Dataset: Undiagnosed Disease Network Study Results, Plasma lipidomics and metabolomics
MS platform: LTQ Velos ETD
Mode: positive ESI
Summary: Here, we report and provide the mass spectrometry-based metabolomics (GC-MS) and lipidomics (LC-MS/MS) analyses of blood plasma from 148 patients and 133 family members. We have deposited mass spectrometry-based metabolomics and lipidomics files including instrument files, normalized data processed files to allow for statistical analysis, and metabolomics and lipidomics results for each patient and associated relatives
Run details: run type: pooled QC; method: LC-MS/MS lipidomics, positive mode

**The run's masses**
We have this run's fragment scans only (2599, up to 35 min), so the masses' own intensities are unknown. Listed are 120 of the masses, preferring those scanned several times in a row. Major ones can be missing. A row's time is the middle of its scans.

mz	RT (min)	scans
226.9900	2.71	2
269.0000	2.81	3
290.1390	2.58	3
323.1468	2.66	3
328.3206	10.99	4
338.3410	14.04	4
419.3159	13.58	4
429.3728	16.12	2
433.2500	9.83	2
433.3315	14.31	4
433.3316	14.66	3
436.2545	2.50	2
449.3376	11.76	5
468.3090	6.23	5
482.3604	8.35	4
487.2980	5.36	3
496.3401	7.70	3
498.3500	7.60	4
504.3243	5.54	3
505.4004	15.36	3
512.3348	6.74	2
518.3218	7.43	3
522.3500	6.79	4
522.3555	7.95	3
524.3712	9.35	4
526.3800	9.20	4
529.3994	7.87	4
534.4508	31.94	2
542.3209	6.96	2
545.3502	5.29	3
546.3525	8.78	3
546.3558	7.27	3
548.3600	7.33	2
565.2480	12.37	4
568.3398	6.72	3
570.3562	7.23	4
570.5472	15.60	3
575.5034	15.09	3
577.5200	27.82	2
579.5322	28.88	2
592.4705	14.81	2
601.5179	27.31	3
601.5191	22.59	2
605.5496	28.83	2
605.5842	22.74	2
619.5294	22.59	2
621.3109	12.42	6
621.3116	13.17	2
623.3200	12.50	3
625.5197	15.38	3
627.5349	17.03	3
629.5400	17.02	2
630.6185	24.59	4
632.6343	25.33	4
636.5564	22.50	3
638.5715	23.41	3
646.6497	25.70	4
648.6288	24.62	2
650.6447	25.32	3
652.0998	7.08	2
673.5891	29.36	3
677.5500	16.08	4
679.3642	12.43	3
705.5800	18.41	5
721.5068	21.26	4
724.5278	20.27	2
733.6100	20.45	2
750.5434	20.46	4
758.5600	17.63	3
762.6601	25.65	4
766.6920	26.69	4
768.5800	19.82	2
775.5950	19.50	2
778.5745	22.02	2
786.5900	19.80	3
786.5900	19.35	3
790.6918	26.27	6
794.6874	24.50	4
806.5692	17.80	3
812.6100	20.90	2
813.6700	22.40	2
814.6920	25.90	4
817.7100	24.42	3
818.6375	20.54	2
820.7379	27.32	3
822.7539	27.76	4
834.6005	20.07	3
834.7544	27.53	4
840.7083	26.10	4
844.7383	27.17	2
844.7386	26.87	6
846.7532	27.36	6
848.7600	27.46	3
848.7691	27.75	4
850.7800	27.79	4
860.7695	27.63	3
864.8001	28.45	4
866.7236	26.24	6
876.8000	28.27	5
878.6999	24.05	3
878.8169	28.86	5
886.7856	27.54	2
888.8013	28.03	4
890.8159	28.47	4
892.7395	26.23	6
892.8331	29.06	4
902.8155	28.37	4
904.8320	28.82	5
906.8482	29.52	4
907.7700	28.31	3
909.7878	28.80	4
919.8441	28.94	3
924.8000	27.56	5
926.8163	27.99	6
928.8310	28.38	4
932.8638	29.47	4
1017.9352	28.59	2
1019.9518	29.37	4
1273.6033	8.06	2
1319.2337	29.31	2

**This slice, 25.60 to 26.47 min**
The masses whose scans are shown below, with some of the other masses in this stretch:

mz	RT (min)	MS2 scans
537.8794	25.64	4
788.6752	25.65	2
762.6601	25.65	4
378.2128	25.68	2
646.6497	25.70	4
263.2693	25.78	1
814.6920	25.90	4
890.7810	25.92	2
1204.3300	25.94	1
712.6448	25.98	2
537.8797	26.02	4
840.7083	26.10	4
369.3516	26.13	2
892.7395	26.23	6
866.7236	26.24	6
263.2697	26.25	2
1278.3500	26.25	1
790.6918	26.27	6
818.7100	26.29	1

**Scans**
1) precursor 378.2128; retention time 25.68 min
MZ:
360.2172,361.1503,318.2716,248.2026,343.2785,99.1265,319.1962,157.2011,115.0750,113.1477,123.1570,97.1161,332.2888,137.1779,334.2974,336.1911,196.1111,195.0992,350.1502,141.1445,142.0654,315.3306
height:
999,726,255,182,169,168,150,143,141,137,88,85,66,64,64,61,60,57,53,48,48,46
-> Best ion formula, uncertain: C17H32NO8+. A better scan would help confirm this.

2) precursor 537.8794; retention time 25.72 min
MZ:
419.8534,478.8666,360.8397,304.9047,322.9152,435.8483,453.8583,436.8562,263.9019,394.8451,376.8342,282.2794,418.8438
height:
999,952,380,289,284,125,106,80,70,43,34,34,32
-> Reads as inorganic or metal-containing ion. Estimated probability 0.80.

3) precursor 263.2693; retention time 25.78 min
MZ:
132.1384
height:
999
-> Best ion formula, uncertain: C14H35N2O2+. Estimated probability 0.74.
Peak assignments: 132.1384 C7H18NO+ loss of C7H17NO

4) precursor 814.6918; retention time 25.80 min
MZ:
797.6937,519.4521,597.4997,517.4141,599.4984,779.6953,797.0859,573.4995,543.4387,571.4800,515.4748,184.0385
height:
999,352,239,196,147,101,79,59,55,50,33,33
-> Best ion formula, uncertain: C51H92NO6+. Estimated probability 0.78.
Peak assignments: 797.6937 C51H91NO5+• | 543.4387 C35H59O4+ | 517.4141 C32H55NO4+•

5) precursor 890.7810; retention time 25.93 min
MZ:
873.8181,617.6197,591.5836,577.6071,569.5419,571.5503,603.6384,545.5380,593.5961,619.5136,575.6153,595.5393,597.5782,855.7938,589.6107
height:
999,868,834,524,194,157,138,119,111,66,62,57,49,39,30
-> Best ion formula, uncertain: C55H104NO7+. A better scan would help confirm this.

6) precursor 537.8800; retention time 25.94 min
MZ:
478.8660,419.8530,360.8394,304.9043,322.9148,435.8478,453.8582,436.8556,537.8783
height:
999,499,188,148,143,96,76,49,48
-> Reads as inorganic or metal-containing ion. Estimated probability 0.80.

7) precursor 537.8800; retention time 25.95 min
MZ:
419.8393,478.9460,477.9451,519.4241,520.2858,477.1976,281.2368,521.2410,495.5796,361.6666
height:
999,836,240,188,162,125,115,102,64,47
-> Reads as inorganic or metal-containing ion. A better scan would help confirm this. Estimated probability 0.78.

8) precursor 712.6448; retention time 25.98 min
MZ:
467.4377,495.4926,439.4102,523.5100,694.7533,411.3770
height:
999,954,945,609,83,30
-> Best ion formula, uncertain: C43H86NO6+. A better scan would help confirm this. Some main peaks are unassigned, so the spectrum may be mixed.

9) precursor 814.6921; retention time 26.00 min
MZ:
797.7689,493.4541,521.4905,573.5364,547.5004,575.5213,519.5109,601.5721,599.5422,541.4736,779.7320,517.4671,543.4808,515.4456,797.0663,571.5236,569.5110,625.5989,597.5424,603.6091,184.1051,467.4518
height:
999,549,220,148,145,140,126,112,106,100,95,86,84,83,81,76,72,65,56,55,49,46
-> Best ion formula, uncertain: C51H92NO6+. Some main peaks are unassigned, so the spectrum may be mixed.

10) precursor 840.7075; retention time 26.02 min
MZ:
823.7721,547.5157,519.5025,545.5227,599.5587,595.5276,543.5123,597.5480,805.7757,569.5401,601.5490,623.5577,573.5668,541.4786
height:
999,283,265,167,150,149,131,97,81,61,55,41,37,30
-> Best ion formula, uncertain: C53H94NO6+. Some main peaks are unassigned, so the spectrum may be mixed.

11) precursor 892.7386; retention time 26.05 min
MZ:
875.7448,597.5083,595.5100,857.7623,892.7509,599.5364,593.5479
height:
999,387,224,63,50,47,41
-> Best ion formula, uncertain: C57H98NO6+. A better scan would help confirm this.

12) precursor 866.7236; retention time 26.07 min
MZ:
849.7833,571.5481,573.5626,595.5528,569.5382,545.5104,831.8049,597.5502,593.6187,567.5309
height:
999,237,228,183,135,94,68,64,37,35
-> Best ion formula, uncertain: C55H96NO6+. A better scan would help confirm this. Some main peaks are unassigned, so the spectrum may be mixed.

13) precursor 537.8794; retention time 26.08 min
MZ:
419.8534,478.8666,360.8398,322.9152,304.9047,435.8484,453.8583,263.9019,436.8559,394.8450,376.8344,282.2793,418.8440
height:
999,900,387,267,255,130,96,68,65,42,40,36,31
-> Reads as inorganic or metal-containing ion. Estimated probability 0.80.

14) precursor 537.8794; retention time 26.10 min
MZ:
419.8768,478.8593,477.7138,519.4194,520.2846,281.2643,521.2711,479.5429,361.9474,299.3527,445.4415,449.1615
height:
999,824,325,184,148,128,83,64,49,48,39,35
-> Reads as inorganic or metal-containing ion. A better scan would help confirm this. Estimated probability 0.78.

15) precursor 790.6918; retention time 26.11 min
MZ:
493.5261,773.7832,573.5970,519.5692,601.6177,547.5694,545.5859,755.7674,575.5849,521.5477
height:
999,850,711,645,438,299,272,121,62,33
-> Best ion formula, uncertain: C49H92NO6+. A better scan would help confirm this.

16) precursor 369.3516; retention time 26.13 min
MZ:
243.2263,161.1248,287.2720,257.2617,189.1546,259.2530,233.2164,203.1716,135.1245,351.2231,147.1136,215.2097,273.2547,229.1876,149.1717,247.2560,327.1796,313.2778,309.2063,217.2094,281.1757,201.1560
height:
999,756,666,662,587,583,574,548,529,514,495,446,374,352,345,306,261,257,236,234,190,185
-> Ion formula C27H45+; adduct and structure open. A better scan would help confirm this. Some main peaks are unassigned, so the spectrum may be mixed.

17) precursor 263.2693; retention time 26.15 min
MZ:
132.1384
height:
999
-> Best ion formula, uncertain: C14H35N2O2+. Estimated probability 0.74.
Peak assignments: 132.1384 C7H18NO+ loss of C7H17NO

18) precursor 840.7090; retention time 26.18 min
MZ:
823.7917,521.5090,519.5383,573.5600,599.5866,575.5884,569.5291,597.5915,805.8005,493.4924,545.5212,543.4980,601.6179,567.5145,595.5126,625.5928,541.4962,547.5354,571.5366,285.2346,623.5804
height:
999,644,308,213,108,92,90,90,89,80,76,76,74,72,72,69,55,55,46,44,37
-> Best ion formula, uncertain: C53H94NO6+. Estimated probability 0.59.
Peak assignments: 625.5928 C43H77O2+ | 573.5600 C39H73O2+ | 569.5291 C39H69O2+ | 567.5145 C39H67O2+ | 543.4980 C33H67O5+ | 541.4962 C37H65O2+ | 521.5090 C38H65+

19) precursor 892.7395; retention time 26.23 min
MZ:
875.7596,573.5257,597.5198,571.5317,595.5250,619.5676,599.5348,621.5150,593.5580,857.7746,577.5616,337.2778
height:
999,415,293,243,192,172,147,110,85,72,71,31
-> Best ion formula, uncertain: C57H98NO6+.

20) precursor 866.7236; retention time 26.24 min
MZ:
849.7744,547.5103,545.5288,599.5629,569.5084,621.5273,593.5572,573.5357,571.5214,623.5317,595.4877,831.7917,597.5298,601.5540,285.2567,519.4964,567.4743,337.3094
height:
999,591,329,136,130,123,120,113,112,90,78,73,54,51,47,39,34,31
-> Best ion formula, uncertain: C55H96NO6+. A better scan would help confirm this. Estimated probability 0.74.
Peak assignments: 621.5273 C42H69O3+ | 601.5540 C40H73O3+ | 599.5629 C37H75O5+ | 571.5214 C42H67+ | 547.5103 C36H67O3+ | 545.5288 C37H69O2+ | 285.2567 C21H33+

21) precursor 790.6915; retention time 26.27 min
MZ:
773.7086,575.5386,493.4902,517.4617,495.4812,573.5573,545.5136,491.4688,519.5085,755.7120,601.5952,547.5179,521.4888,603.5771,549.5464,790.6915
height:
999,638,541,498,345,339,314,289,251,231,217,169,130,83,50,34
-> Ion formula C49H92NO6+; adduct and structure open. A better scan would help confirm this.

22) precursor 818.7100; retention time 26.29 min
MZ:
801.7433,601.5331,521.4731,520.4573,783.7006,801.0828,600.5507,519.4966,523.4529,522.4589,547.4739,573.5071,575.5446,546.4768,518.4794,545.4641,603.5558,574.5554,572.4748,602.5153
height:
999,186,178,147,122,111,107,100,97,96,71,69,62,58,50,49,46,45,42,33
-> Best ion formula, uncertain: C51H94NO6+. The selected precursor is its M+2 isotope peak.

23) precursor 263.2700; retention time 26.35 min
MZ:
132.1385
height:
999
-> Best ion formula, uncertain: C14H35N2O2+. Estimated probability 0.74.
Peak assignments: 132.1385 C7H18NO+ loss of C7H17NO

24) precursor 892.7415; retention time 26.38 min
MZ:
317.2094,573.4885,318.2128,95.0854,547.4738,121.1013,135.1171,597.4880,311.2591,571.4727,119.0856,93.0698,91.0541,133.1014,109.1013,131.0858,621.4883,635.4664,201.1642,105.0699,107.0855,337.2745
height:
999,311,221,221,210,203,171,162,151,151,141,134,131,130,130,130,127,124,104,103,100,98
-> Ion formula C57H98NO6+; adduct and structure open. Estimated probability 0.91. Likely class: Glycerolipids.
Peak assignments: 635.4664 C41H63O5+ | 621.4883 C41H65O4+ | 597.4880 C39H65O4+ | 573.4885 C37H65O4+ | 571.4727 C37H63O4+ | 547.4738 C35H63O4+ | 337.2745 C21H37O3+ | 311.2591 C19H35O3+ | 201.1642 C15H21+ | 135.1171 C10H15+ | 133.1014 C10H13+ | 131.0858 C10H11+ | 121.1013 C9H13+ | 119.0856 C9H11+ | 109.1013 C8H13+ | 107.0855 C8H11+ | 105.0699 C8H9+ | 95.0854 C7H11+ | 93.0698 C7H9+ | 91.0541 C7H7+

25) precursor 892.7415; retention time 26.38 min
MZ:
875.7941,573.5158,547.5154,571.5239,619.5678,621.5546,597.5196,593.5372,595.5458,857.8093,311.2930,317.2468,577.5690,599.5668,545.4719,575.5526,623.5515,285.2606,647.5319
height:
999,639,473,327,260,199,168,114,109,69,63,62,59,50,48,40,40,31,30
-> Ion formula C57H98NO6+; adduct and structure open. A better scan would help confirm this.

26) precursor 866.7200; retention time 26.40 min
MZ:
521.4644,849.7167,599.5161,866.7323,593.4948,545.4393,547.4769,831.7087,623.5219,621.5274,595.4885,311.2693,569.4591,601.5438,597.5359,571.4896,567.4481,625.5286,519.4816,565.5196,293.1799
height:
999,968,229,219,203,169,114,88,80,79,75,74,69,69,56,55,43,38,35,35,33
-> Best ion formula, uncertain: C55H96NO6+.

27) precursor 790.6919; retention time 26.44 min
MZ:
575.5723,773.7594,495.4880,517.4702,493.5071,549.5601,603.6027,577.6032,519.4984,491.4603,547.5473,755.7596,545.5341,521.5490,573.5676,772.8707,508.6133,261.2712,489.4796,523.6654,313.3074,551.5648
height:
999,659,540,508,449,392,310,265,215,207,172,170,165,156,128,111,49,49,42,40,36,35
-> Best ion formula, uncertain: C49H92NO6+.

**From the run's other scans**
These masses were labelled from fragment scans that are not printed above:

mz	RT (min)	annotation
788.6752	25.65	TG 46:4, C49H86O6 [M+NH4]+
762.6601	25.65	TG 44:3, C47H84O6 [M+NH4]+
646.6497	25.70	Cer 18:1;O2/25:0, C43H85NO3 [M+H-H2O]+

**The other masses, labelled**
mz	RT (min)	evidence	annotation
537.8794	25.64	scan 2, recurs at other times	probably an inorganic or metal-containing ion (perhaps background, or a peak's tail)
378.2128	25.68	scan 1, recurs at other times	tentatively C17H32NO8+ (perhaps background, or a peak's tail)
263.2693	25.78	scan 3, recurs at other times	tentatively C14H35N2O2+ (perhaps background, or a peak's tail)
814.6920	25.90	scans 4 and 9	tentatively C51H92NO6+
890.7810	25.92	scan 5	tentatively C55H104NO7+
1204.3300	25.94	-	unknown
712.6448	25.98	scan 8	tentatively C43H86NO6+ (the spectrum may be mixed)
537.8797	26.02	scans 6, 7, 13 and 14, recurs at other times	probably an inorganic or metal-containing ion (perhaps background, or a peak's tail)
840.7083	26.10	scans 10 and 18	tentatively C53H94NO6+ (the spectrum may be mixed)
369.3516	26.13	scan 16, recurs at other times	probably C27H45+ (the spectrum may be mixed) (perhaps background, or a peak's tail)
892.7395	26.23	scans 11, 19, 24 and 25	tentatively C57H98NO6+
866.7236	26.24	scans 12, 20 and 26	tentatively C55H96NO6+ (the spectrum may be mixed)
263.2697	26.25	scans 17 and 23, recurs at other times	tentatively C14H35N2O2+ (perhaps background, or a peak's tail)
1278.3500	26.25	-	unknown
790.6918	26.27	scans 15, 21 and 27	tentatively C49H92NO6+
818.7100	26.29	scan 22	perhaps an isotope peak of C51H94NO6+